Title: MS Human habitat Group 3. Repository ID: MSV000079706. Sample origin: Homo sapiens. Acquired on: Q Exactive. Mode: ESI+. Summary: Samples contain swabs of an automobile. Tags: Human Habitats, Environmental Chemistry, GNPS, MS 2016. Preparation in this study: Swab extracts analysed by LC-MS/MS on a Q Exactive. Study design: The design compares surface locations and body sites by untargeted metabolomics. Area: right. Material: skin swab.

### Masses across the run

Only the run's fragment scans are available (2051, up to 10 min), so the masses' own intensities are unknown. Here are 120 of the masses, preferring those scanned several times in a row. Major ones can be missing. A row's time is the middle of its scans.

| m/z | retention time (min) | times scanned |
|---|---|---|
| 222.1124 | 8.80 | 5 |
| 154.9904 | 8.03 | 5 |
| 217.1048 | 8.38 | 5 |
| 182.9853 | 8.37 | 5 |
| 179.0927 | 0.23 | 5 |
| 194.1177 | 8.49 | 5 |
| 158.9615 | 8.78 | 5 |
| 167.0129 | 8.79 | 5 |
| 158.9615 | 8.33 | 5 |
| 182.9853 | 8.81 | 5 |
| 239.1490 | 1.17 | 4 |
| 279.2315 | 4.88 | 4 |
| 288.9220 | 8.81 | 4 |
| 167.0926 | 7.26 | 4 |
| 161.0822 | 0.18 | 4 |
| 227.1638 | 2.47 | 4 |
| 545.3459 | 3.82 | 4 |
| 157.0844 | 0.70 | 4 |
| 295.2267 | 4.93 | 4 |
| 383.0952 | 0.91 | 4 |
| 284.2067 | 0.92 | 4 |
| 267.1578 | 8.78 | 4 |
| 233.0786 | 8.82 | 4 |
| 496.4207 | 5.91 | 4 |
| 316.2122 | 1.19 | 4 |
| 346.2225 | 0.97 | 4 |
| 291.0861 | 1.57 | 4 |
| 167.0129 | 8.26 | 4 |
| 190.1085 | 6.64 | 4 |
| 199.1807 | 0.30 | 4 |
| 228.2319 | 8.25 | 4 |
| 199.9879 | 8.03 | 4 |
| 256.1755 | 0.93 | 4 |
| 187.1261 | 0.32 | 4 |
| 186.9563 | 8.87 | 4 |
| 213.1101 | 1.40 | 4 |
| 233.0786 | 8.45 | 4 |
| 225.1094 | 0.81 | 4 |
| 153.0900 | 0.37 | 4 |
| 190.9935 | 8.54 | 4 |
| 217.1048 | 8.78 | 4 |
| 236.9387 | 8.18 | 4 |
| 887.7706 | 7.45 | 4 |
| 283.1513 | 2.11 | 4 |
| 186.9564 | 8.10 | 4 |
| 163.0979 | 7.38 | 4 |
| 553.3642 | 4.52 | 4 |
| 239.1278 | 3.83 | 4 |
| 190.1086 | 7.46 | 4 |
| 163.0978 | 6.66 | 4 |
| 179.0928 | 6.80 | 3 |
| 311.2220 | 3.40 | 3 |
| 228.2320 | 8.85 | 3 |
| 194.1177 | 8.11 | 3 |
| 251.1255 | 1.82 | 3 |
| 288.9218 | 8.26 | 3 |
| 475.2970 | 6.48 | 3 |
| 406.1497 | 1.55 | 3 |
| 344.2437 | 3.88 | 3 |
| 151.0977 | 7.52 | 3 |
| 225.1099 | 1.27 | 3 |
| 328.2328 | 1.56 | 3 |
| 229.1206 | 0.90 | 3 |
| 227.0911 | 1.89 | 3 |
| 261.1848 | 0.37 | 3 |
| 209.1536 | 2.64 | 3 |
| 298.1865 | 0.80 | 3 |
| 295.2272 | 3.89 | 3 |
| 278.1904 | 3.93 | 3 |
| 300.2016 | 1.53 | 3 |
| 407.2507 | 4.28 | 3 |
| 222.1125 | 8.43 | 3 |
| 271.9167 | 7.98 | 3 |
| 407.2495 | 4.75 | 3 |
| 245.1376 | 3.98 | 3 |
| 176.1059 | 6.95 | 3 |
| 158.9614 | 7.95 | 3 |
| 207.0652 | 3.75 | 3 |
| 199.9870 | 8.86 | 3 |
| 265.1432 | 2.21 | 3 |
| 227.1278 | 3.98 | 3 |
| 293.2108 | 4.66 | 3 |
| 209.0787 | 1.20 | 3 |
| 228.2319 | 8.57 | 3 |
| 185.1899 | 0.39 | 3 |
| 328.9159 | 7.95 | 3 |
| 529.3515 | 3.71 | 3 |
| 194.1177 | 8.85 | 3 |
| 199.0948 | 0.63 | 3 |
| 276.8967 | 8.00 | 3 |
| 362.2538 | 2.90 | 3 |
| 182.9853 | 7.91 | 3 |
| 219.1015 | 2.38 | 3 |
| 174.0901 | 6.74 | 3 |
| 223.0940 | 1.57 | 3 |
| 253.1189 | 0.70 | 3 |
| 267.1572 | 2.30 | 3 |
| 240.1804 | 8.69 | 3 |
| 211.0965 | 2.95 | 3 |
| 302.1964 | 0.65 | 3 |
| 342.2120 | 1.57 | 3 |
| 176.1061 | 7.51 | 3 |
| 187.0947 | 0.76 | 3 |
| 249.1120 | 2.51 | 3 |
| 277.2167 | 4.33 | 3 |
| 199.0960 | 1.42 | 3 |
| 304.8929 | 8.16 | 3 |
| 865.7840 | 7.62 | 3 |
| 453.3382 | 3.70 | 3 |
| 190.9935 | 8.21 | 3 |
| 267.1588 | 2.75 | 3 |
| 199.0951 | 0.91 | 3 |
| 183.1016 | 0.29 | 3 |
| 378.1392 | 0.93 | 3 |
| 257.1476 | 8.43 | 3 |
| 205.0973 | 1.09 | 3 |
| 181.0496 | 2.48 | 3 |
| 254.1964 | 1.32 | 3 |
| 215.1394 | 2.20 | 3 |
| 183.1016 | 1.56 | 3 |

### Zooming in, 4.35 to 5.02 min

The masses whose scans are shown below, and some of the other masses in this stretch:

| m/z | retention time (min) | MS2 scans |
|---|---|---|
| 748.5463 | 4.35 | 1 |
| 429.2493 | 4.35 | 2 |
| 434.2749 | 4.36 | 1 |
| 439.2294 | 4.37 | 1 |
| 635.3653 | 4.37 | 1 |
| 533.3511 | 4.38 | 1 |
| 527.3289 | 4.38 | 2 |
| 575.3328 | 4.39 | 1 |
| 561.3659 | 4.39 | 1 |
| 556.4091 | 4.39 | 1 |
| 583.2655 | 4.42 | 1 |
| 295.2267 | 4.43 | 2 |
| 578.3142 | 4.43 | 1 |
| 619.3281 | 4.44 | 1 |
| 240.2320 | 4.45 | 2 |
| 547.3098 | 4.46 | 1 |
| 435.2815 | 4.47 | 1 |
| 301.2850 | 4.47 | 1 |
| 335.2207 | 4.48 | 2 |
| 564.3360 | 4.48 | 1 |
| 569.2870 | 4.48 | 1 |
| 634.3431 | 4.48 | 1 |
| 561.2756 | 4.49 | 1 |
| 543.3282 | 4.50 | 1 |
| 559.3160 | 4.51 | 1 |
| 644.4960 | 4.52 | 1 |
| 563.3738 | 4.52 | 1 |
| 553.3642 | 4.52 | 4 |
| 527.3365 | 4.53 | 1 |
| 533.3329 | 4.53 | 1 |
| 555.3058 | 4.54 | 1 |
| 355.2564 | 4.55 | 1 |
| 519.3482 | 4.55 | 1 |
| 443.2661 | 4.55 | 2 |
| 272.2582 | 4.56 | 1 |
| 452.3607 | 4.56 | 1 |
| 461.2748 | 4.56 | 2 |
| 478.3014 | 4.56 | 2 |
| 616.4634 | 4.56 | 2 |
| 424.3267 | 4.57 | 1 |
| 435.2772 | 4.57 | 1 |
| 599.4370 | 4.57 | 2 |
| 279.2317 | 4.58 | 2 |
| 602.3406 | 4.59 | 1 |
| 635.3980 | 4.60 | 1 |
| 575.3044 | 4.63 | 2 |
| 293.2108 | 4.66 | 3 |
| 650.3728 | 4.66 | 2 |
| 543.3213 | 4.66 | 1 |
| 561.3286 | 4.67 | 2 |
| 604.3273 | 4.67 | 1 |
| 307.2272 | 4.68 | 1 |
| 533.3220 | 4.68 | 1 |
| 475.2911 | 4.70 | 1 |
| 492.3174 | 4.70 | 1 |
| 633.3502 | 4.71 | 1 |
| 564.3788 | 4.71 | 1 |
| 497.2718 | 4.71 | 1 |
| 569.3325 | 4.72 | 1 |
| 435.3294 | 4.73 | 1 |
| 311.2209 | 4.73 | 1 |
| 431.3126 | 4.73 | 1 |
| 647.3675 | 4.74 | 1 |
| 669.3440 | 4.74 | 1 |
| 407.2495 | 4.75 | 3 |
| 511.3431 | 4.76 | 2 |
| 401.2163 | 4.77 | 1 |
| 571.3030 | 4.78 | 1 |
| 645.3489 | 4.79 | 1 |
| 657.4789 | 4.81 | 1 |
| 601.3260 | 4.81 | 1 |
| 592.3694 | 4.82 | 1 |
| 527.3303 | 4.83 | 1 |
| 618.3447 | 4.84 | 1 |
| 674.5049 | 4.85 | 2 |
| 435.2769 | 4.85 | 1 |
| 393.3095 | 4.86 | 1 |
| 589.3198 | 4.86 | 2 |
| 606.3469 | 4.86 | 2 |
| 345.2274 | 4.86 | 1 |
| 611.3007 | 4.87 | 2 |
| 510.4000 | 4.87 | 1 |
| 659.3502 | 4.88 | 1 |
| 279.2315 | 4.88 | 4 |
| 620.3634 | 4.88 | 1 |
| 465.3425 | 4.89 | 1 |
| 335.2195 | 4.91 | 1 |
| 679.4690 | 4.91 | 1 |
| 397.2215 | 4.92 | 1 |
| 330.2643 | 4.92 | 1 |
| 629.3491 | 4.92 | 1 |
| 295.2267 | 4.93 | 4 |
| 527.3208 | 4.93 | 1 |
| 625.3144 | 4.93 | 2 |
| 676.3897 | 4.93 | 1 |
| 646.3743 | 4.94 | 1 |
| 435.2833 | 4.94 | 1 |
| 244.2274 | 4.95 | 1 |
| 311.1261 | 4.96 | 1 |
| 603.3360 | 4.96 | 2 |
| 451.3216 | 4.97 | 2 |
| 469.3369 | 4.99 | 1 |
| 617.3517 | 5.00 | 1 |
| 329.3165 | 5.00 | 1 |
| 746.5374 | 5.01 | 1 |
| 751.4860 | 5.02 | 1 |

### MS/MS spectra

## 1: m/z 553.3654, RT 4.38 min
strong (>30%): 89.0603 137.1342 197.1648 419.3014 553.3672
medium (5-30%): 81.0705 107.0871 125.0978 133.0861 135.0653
Low-mass fragments fit 89.0603 C4H9O2+, 81.0705 C6H9+. Formula: undetermined. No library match.

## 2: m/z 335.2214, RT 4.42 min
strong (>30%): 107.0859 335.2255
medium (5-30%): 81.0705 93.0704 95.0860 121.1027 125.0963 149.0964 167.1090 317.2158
Low-mass fragments fit 149.0964 C10H13O+, 107.0859 C8H11+, 95.0860 C7H11+, 93.0704 C7H9+, 81.0705 C6H9+. Formula: undetermined. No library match.

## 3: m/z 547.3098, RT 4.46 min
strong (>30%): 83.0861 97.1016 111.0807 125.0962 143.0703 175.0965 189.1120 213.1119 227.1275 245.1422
Best ion formula, uncertain: C27H47O11+.
Peaks: 227.1275 C12H19O4+; 213.1119 C11H17O4+; 189.1120 C9H17O4+; 175.0965 C8H15O4+; 143.0703 C7H11O3+; 111.0807 C7H11O+; 97.1016 C7H13+; 83.0861 C6H11+

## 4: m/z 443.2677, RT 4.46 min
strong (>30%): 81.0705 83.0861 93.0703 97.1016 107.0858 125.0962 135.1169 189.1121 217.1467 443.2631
Low-mass fragments fit 135.1169 C10H15+, 107.0858 C8H11+, 97.1016 C7H13+, 93.0703 C7H9+, 83.0861 C6H11+, 81.0705 C6H9+. Formula: undetermined. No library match.

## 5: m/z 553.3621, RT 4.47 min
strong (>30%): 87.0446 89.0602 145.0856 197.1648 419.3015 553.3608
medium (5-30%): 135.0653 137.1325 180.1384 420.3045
Low-mass fragments fit 137.1325 C10H17+, 89.0602 C4H9O2+, 87.0446 C4H7O2+. Candidate ion formulas, none certain: C26H54N2O8P+ 0.28. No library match.

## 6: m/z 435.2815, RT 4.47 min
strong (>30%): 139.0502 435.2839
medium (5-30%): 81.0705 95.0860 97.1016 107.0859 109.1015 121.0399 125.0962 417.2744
Low-mass fragments fit 139.0502 C6H7N2O2+, 109.1015 C8H13+, 107.0859 C8H11+, 97.1016 C7H13+, 95.0860 C7H11+, 81.0705 C6H9+. Formula: undetermined. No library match.

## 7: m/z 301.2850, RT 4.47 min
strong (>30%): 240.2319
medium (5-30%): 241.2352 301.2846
[M+H]+ of C17H36N2O2; probably lauramidopropyl dimethylamine oxide, CCCCCCCCCCCC(=O)NCCC[N+](C)(C)[O-] or a near isomer. Estimated probability 0.76. Likely class: Fatty Acyls.
Peaks: 301.2846 C17H37N2O2+ precursor; 240.2319 C15H30NO+ (loss of C2H7NO)

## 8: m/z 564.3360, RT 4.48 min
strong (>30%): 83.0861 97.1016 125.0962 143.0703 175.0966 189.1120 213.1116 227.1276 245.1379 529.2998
Best ion formula, uncertain: C27H50NO11+.
Peaks: 529.2998 C27H45O10+ (loss of H2O + NH3); 245.1379 C12H21O5+; 227.1276 C12H19O4+; 213.1116 C11H17O4+; 189.1120 C9H17O4+; 175.0966 C8H15O4+; 143.0703 C7H11O3+; 97.1016 C7H13+; 83.0861 C6H11+

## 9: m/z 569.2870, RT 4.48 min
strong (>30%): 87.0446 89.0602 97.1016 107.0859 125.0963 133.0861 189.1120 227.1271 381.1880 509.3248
Low-mass fragments fit 107.0859 C8H11+, 97.1016 C7H13+, 89.0602 C4H9O2+, 87.0446 C4H7O2+. Formula: undetermined. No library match.

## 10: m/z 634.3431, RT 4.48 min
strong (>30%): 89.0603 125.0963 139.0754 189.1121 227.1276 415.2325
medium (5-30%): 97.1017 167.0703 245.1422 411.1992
Best ion formula, uncertain: C30H52NO13+. Estimated probability 0.69.
Peaks: 415.2325 C21H35O8+; 245.1422 C15H19NO2+•; 227.1276 C12H19O4+; 189.1121 C9H17O4+; 167.0703 C9H11O3+; 139.0754 C8H11O2+; 97.1017 C7H13+; 89.0603 C4H9O2+

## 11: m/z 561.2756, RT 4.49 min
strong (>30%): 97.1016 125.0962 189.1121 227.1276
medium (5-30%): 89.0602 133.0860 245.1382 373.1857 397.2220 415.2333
Low-mass fragments fit 97.1016 C7H13+, 89.0602 C4H9O2+. Formula: undetermined. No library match.

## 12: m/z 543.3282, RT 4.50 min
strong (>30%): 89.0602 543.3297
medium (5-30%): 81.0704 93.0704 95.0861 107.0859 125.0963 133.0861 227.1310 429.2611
Low-mass fragments fit 107.0859 C8H11+, 95.0861 C7H11+, 93.0704 C7H9+, 89.0602 C4H9O2+, 81.0704 C6H9+. Candidate ion formulas, none certain: C27H47N2O9+ 0.50. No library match.

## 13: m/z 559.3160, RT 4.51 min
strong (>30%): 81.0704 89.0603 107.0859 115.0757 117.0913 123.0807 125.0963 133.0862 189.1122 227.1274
Low-mass fragments fit 117.0913 C6H13O2+, 115.0757 C6H11O2+, 107.0859 C8H11+, 89.0603 C4H9O2+, 81.0704 C6H9+. Formula: undetermined. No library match.

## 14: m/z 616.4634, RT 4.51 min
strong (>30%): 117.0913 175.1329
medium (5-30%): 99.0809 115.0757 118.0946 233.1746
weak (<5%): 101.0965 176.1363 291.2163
PPG (10), CC(O)COC(C)COC(C)COC(C)COC(C)COC(C)COC(C)COC(C)COC(C)COC(C)CO or a close isomer (C30H62O11, [M+NH4]+). Estimated probability 0.95. Likely class: Organooxygen compounds.
Peaks: 291.2163 C15H31O5+; 233.1746 C12H25O4+; 175.1329 C9H19O3+; 117.0913 C6H13O2+; 115.0757 C6H11O2+; 101.0965 C6H13O+; 99.0809 C6H11O+
Possible structures for C30H62O11 [M+NH4]+ (probability): PPG (10), CC(O)COC(C)COC(C)COC(C)COC(C)COC(C)COC(C)COC(C)COC(C)COC(C)CO 48%; CC(O)COC(C)COC(C)COC(C)COC(C)COCC(C)OCC(C)OCC(C)OCC(C)OCC(C)O 10%; none of these 42%

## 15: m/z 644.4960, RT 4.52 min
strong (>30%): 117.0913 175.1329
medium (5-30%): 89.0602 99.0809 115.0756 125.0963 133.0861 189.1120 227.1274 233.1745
Low-mass fragments fit 117.0913 C6H13O2+, 115.0756 C6H11O2+, 99.0809 C6H11O+, 89.0602 C4H9O2+. Formula: undetermined. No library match.

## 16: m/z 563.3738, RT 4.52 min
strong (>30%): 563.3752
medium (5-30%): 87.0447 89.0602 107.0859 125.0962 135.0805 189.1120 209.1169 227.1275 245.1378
Low-mass fragments fit 135.0805 C9H11O+, 107.0859 C8H11+, 89.0602 C4H9O2+, 87.0447 C4H7O2+. Formula: undetermined. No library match.

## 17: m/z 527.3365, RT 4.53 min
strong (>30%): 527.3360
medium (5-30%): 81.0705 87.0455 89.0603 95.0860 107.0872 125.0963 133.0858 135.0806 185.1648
C30H48NaO6+; most likely C30H48O6 as [M+Na]+. No structure assigned. A better scan would help confirm this. Estimated probability 0.79.
Peaks: 527.3360 C30H48NaO6+ precursor; 135.0806 C9H11O+; 95.0860 C7H11+; 81.0705 C6H9+

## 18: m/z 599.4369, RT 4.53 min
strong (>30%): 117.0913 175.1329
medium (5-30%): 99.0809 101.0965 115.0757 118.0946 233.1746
Comes out with scan 14, and the two masses fit one molecule, C30H62O11, as [M+NH4]+ there and [M+H]+ here. [M+H]+ of C30H62O11; best candidate, uncertain: PPG (10), CC(O)COC(C)COC(C)COC(C)COC(C)COC(C)COC(C)COC(C)COC(C)COC(C)CO. Estimated probability 0.51.
Peaks: 233.1746 C12H25O4+; 175.1329 C9H19O3+; 117.0913 C6H13O2+; 115.0757 C6H11O2+; 101.0965 C6H13O+; 99.0809 C6H11O+
Possible structures for C30H62O11 [M+H]+ (probability): PPG (10), CC(O)COC(C)COC(C)COC(C)COC(C)COC(C)COC(C)COC(C)COC(C)COC(C)CO 51%; CC(O)COC(C)COC(C)COC(C)COC(C)COCC(C)OCC(C)OCC(C)OCC(C)OCC(C)O 9%; none of these 40%

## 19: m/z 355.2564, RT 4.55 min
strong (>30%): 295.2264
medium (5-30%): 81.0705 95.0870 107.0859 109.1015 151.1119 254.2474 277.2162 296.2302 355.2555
Best ion formula, uncertain: C17H36N2NaO4+. Another ion of the same compound would help confirm this.

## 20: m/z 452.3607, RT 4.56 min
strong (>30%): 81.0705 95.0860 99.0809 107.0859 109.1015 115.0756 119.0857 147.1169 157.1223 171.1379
Low-mass fragments fit 147.1169 C11H15+, 119.0857 C9H11+, 115.0756 C6H11O2+, 109.1015 C8H13+, 107.0859 C8H11+, 99.0809 C6H11O+, 95.0860 C7H11+, 81.0705 C6H9+. Formula: undetermined. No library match.

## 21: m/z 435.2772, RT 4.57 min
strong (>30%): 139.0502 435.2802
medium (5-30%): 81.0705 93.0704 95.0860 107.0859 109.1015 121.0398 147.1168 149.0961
Low-mass fragments fit 147.1168 C11H15+, 139.0502 C6H7N2O2+, 109.1015 C8H13+, 107.0859 C8H11+, 95.0860 C7H11+, 93.0704 C7H9+, 81.0705 C6H9+. Formula: undetermined. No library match.

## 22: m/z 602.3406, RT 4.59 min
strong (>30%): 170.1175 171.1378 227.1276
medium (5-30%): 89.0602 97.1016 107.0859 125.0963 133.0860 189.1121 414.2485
Low-mass fragments fit 107.0859 C8H11+, 97.1016 C7H13+, 89.0602 C4H9O2+. Formula: undetermined. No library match.

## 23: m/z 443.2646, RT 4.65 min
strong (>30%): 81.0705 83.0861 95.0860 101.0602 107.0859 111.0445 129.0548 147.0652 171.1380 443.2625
Best ion formula, uncertain: C23H39O8+. A better scan would help confirm this. Estimated probability 0.87.
Peaks: 443.2625 C23H39O8+ precursor; 171.1380 C10H19O2+; 147.0652 C6H11O4+; 129.0548 C6H9O3+; 111.0445 C6H7O2+; 107.0859 C8H11+; 101.0602 C5H9O2+; 95.0860 C7H11+; 83.0861 C6H11+; 81.0705 C6H9+

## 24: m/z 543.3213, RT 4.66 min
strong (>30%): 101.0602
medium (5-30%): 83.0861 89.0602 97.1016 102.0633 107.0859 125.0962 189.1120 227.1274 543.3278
Low-mass fragments fit 107.0859 C8H11+, 101.0602 C5H9O2+, 97.1016 C7H13+, 89.0602 C4H9O2+, 83.0861 C6H11+. Candidate ion formulas, none certain: C27H48N2O7P+ 0.08. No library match.

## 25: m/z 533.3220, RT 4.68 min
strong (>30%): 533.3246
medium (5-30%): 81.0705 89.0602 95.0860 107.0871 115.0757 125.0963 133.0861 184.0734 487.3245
Low-mass fragments fit 115.0757 C6H11O2+, 95.0860 C7H11+, 89.0602 C4H9O2+, 81.0705 C6H9+. Formula: undetermined. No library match.

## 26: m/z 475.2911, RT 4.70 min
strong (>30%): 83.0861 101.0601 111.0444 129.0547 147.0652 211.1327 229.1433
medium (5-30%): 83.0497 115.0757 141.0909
C24H43O9+; most likely C24H42O9 as [M+H]+. No structure assigned. Estimated probability 0.94.
Peaks: 229.1433 C12H21O4+; 211.1327 C12H19O3+; 147.0652 C6H11O4+; 141.0909 C8H13O2+; 129.0547 C6H9O3+; 115.0757 C6H11O2+; 111.0444 C6H7O2+; 101.0601 C5H9O2+; 83.0861 C6H11+; 83.0497 C5H7O+
Possible structures for C24H42O9 [M+H]+ (probability): O=C(O)CCCCC(=O)OCCCCCCOC(=O)CCCCC(=O)OCCCCCCO (in silico) 12%; none of these 88%

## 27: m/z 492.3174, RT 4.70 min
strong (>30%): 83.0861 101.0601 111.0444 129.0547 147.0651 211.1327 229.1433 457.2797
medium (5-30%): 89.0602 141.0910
Elutes with scan 26, and the two masses fit one molecule, C24H42O9, as [M+H]+ there and [M+NH4]+ here. So this ion is probably C24H46NO9+.
Peaks: 457.2797 C24H41O8+ (loss of H2O + NH3); 229.1433 C12H21O4+; 211.1327 C12H19O3+; 147.0651 C6H11O4+; 141.0910 C8H13O2+; 129.0547 C6H9O3+; 111.0444 C6H7O2+; 101.0601 C5H9O2+; 89.0602 C4H9O2+; 83.0861 C6H11+
Possible structures for C24H42O9 [M+NH4]+ (probability): O=C(O)CCCCC(=O)OCCCCCCOC(=O)CCCCC(=O)OCCCCCCO (in silico) 15%; none of these 85%

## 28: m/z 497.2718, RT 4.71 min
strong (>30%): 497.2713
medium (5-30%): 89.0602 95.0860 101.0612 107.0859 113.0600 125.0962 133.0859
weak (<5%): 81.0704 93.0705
Elutes with scan 26, and the two masses fit one molecule, C24H42O9, as [M+H]+ there and [M+Na]+ here. That would make the ion C24H42NaO9+.
Peaks: 497.2713 C24H42NaO9+ precursor; 113.0600 C6H9O2+; 107.0859 C8H11+; 95.0860 C7H11+; 93.0705 C7H9+; 89.0602 C4H9O2+; 81.0704 C6H9+

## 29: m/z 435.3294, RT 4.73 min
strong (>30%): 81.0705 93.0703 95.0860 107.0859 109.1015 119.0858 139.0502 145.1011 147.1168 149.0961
Low-mass fragments fit 147.1168 C11H15+, 145.1011 C11H13+, 139.0502 C6H7N2O2+, 119.0858 C9H11+, 109.1015 C8H13+, 107.0859 C8H11+, 95.0860 C7H11+, 93.0703 C7H9+, 81.0705 C6H9+. Formula: undetermined. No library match.

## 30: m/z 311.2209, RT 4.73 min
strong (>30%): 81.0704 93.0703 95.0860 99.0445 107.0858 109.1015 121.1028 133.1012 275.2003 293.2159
Ion formula C18H31O4+; adduct and structure open. Estimated probability 1.00.
Peaks: 275.2003 C18H27O2+ (loss of 2 H2O); 109.1015 C8H13+; 107.0858 C8H11+; 99.0445 C5H7O2+; 95.0860 C7H11+; 93.0703 C7H9+; 81.0704 C6H9+

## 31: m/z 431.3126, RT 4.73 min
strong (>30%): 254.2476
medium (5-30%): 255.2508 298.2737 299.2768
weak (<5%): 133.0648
Best ion formula, uncertain: C22H43N2O6+. This spectrum alone may not be enough to confirm it. Estimated probability 0.63.
Peaks: 298.2737 C18H36NO2+ (loss of C4H7NO4); 254.2476 C16H32NO+ (loss of C6H11NO5); 133.0648 C9H9O+
Possible structures for C22H42N2O6 [M+H]+ (probability): N-3-hydroxy-13-methyl-hexadecanoyl glycyl-serine, CC(C)CCCCCCCCCCCC(O)CC(=O)NCC(=O)NC(CO)C(=O)O 6%; CCCCCCCCCCCCCCC(O)CC(=O)NCC(=O)NC(CO)C(=O)O (in silico) 4%; none of these 90%

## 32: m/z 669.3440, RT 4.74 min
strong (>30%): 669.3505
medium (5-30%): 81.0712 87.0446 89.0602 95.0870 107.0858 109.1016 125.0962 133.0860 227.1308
C32H54NaO13+; most likely C32H54O13 as [M+Na]+. No structure assigned. Another ion of the same compound would help confirm this. Estimated probability 0.88.
Peaks: 669.3505 C32H54NaO13+ precursor; 109.1016 C8H13+; 107.0858 C8H11+; 89.0602 C4H9O2+; 87.0446 C4H7O2+

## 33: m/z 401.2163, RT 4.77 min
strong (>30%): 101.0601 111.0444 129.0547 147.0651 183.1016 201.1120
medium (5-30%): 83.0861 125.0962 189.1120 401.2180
Ion formula C20H33O8+; adduct and structure open. Estimated probability 0.91.
Peaks: 401.2180 C20H33O8+ precursor; 201.1120 C10H17O4+; 189.1120 C9H17O4+; 183.1016 C10H15O3+; 147.0651 C6H11O4+; 129.0547 C6H9O3+; 111.0444 C6H7O2+; 101.0601 C5H9O2+; 83.0861 C6H11+

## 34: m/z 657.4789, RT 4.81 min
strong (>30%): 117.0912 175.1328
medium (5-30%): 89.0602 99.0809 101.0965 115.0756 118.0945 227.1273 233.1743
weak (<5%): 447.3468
Likely PPG (11), CC(O)COC(C)COC(C)COC(C)COC(C)COC(C)COC(C)COC(C)COC(C)COC(C)COC(C)CO (C33H68O12, [M+H]+). A better scan would help confirm this. Estimated probability 0.78.
Peaks: 233.1743 C12H25O4+; 227.1273 C12H19O4+; 175.1328 C9H19O3+; 117.0912 C6H13O2+; 115.0756 C6H11O2+; 101.0965 C6H13O+; 99.0809 C6H11O+; 89.0602 C4H9O2+ (piece *COC(C)CO)
Possible structures for C33H68O12 [M+H]+ (probability): PPG (11), CC(O)COC(C)COC(C)COC(C)COC(C)COC(C)COC(C)COC(C)COC(C)COC(C)COC(C)CO 78%; none of these 22%

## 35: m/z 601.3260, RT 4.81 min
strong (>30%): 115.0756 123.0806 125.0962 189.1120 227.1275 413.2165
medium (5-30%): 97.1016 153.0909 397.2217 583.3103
Low-mass fragments fit 115.0756 C6H11O2+, 97.1016 C7H13+. Formula: undetermined. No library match.

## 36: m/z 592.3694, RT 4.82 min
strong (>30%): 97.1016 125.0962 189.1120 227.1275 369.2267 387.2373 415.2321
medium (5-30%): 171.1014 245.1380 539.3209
C29H54NO11+; most likely C29H50O11 as [M+NH4]+. No structure assigned. Estimated probability 1.00.
Peaks: 539.3209 C29H47O9+ (loss of 2 H2O + NH3); 415.2321 C21H35O8+ (loss of C8H19NO3); 387.2373 C20H35O7+; 369.2267 C20H33O6+; 245.1380 C12H21O5+; 227.1275 C12H19O4+; 189.1120 C9H17O4+; 171.1014 C9H15O3+; 97.1016 C7H13+

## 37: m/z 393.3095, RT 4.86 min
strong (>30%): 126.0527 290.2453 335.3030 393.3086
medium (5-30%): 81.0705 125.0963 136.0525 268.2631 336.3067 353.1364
Tentatively Myristamidopropyl betaine, CCCCCCCCCCCCCC(=O)NCCC[N+](C)(C)CC(=O)[O-] or a related isomer (C21H42N2O3, [M+Na]+). A better scan would help confirm this. Estimated probability 0.58.
Peaks: 393.3086 C21H42N2NaO3+ precursor; 335.3030 C19H40N2NaO+ (loss of C2H2O2); 290.2453 C17H33NNaO+ (loss of C4H9NO2); 268.2631 C17H34NO+ (loss of C4H8NNaO2); 136.0525 C8H8O2+•; 126.0527 C4H9NNaO2+; 81.0705 C6H9+

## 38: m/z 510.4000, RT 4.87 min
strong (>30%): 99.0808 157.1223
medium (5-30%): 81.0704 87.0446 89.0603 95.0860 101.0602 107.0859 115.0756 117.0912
Candidate ion formulas, none certain: C26H56NO8+ 0.65. Top candidate: [M+NH4]+ of C26H52O8. Assuming C26H56NO8+: fragment formulas: 157.1223 C9H17O2+, 117.0912 C6H13O2+, 115.0756 C6H11O2+, 107.0859 C8H11+, 101.0602 C5H9O2+, 99.0808 C6H11O+, 95.0860 C7H11+, 89.0603 C4H9O2+, 87.0446 C4H7O2+, 81.0704 C6H9+. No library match.

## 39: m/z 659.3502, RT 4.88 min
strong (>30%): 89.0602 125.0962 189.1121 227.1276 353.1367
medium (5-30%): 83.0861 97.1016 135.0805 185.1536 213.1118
Low-mass fragments fit 135.0805 C9H11O+, 97.1016 C7H13+, 89.0602 C4H9O2+, 83.0861 C6H11+. Formula: undetermined. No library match.

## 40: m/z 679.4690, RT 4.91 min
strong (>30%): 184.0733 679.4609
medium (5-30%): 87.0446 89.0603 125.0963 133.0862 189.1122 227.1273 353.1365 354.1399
Low-mass fragments fit 89.0603 C4H9O2+, 87.0446 C4H7O2+. Formula: undetermined. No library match.

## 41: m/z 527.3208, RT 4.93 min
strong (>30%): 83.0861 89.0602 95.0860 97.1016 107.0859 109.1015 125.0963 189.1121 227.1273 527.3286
Low-mass fragments fit 109.1015 C8H13+, 107.0859 C8H11+, 97.1016 C7H13+, 95.0860 C7H11+, 89.0602 C4H9O2+, 83.0861 C6H11+. Formula: undetermined. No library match.

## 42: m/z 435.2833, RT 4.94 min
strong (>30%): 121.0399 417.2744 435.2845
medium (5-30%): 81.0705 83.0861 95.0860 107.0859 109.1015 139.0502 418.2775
Precursor loses H2O to 417.2744. Low-mass fragments fit 139.0502 C6H7N2O2+, 109.1015 C8H13+, 107.0859 C8H11+, 95.0860 C7H11+, 83.0861 C6H11+, 81.0705 C6H9+. Formula: undetermined. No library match.

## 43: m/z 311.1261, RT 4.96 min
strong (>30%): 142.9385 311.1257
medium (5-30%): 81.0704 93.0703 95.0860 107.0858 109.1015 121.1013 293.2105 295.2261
Low-mass fragments fit 121.1013 C9H13+, 109.1015 C8H13+, 107.0858 C8H11+, 95.0860 C7H11+, 93.0703 C7H9+, 81.0704 C6H9+. Formula: undetermined. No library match.

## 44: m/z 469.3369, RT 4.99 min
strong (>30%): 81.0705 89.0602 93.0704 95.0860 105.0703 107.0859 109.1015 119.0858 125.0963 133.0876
Best ion formula, uncertain: C24H45N4O5+. This spectrum alone may not be enough to confirm it. Estimated probability 0.64.
Peaks: 119.0858 C9H11+; 109.1015 C8H13+; 107.0859 C8H11+; 105.0703 C8H9+; 95.0860 C7H11+; 93.0704 C7H9+; 81.0705 C6H9+

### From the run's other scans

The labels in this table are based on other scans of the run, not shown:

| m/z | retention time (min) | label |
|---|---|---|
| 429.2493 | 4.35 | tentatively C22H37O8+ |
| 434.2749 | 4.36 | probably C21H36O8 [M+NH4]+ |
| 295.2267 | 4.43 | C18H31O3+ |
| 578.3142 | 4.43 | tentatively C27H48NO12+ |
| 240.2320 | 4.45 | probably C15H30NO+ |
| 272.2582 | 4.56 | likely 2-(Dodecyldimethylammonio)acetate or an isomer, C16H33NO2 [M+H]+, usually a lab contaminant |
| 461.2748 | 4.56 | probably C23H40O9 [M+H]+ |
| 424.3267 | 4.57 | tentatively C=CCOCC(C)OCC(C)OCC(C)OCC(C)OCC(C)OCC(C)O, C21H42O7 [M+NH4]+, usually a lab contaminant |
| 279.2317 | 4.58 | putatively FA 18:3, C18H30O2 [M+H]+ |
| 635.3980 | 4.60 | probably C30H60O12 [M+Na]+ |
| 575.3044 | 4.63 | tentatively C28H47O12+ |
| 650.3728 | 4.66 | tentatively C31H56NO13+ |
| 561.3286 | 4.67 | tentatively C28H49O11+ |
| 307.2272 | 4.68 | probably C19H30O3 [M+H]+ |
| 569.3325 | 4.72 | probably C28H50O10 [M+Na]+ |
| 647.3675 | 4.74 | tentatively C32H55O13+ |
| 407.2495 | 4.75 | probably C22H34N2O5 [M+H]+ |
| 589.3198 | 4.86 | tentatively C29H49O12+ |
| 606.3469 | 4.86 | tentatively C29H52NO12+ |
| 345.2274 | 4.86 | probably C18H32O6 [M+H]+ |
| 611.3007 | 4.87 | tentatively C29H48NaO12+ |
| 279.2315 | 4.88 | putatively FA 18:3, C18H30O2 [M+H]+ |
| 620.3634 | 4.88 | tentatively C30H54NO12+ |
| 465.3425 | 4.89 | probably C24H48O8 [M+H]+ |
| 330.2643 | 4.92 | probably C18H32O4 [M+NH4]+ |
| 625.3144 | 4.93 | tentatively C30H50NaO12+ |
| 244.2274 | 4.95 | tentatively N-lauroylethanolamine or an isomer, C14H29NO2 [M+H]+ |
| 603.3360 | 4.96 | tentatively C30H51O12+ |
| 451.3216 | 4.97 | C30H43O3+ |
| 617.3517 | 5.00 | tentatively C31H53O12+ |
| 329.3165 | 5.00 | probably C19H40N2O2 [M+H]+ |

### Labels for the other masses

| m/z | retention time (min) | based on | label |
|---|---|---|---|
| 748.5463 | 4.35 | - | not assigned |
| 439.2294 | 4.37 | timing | probably [M+Na]+ of the molecule that gives 434.2749 (C21H36O8) |
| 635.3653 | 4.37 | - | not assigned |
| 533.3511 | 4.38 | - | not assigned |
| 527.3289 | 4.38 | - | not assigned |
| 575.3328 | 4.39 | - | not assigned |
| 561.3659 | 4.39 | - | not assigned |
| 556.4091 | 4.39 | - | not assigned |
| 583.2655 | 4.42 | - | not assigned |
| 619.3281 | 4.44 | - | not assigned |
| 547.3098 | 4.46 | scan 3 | tentatively C27H47O11+ |
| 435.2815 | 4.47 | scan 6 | not assigned |
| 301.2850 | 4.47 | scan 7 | likely lauramidopropyl dimethylamine oxide or an isomer, C17H36N2O2 [M+H]+, usually a lab contaminant |
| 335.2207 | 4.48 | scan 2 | not assigned |
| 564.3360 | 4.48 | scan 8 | tentatively C27H50NO11+ |
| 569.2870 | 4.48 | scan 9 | not assigned |
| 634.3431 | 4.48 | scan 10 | tentatively C30H52NO13+ |
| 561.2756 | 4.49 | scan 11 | not assigned |
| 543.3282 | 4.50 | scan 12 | not assigned |
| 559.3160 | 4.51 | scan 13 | not assigned |
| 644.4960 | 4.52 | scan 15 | not assigned |
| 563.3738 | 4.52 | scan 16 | not assigned |
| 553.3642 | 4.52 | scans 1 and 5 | not assigned |
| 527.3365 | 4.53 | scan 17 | probably C30H48O6 [M+Na]+ |
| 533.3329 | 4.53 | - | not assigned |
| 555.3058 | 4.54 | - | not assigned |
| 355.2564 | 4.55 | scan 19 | tentatively C17H36N2NaO4+ |
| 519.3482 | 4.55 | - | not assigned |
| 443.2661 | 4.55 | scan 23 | tentatively C23H39O8+ |
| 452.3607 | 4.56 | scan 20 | not assigned |
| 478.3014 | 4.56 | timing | probably [M+NH4]+ of the molecule that gives 461.2748 (C23H40O9) |
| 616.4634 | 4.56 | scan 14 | PPG (10) or an isomer, C30H62O11 [M+NH4]+, usually a lab contaminant |
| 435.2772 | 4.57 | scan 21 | not assigned |
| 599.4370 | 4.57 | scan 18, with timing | probably [M+H]+ of the molecule that gives 616.4634 (PPG (10) or an isomer), usually a lab contaminant |
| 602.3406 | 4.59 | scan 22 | not assigned |
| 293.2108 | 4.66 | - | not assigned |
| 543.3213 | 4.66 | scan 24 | not assigned |
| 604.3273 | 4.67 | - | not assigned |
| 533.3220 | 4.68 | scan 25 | not assigned |
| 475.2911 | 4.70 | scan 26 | probably C24H42O9 [M+H]+ |
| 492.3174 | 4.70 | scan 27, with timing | probably [M+NH4]+ of the molecule that gives 475.2911 (C24H42O9) |
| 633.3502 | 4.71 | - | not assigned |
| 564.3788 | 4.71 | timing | probably [M+NH4]+ of the molecule that gives 569.3325 (C28H50O10) |
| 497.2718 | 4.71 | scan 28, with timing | probably [M+Na]+ of the molecule that gives 475.2911 (C24H42O9) |
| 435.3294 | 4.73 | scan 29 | not assigned |
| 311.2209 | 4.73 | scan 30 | C18H31O4+ |
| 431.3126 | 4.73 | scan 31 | tentatively C22H43N2O6+ |
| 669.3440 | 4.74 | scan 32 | probably C32H54O13 [M+Na]+ |
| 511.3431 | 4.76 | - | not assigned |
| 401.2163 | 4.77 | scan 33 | C20H33O8+ |
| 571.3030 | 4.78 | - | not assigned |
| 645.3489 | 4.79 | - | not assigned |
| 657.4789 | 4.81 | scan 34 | likely PPG (11), C33H68O12 [M+H]+, usually a lab contaminant |
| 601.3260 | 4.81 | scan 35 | not assigned |
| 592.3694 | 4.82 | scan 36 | probably C29H50O11 [M+NH4]+ |
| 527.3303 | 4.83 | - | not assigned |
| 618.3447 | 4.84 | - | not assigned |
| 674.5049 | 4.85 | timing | probably [M+NH4]+ of the molecule that gives 657.4789 (likely PPG (11)), usually a lab contaminant |
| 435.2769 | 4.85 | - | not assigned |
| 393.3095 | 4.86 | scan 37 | tentatively Myristamidopropyl betaine or an isomer, C21H42N2O3 [M+Na]+, usually a lab contaminant |
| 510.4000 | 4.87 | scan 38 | not assigned |
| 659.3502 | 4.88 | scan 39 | not assigned |
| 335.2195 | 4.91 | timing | probably [M+Na]+ of the molecule that gives 330.2643 (C18H32O4) |
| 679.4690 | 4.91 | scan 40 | not assigned |
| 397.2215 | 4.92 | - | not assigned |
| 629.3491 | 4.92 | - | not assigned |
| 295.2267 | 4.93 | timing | probably [M+H-H2O]+ of the molecule that gives 330.2643 (C18H32O4) |
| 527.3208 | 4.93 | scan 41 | not assigned |
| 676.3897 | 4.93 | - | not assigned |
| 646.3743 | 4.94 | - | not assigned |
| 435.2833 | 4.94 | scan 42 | not assigned |
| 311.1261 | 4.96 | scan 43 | not assigned |
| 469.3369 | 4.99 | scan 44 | tentatively C24H45N4O5+ |
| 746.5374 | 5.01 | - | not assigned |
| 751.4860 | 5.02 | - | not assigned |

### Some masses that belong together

- At 4.36 min, 2 masses probably come from one molecule, C21H36O8: 434.2749 [M+NH4]+ and 439.2294 [M+Na]+.
- At 4.56 min, 2 masses probably come from one molecule, C23H40O9: 461.2748 [M+H]+ and 478.3014 [M+NH4]+.
- At 4.56 min, 2 masses probably come from one molecule, PPG (10) or an isomer (C30H62O11), usually a lab contaminant: 616.4634 [M+NH4]+ and 599.4370 [M+H]+.
- At 4.70 min, 3 masses probably come from one molecule, C24H42O9: 475.2911 [M+H]+, 497.2718 [M+Na]+ and 492.3174 [M+NH4]+.
- At 4.72 min, 2 masses probably come from one molecule, C28H50O10: 569.3325 [M+Na]+ and 564.3788 [M+NH4]+.
- At 4.81 min, 2 masses probably come from one molecule, likely PPG (11) (C33H68O12), usually a lab contaminant: 657.4789 [M+H]+ and 674.5049 [M+NH4]+.
- At 4.92 min, 3 masses probably come from one molecule, C18H32O4: 330.2643 [M+NH4]+, 335.2195 [M+Na]+ and 295.2267 [M+H-H2O]+.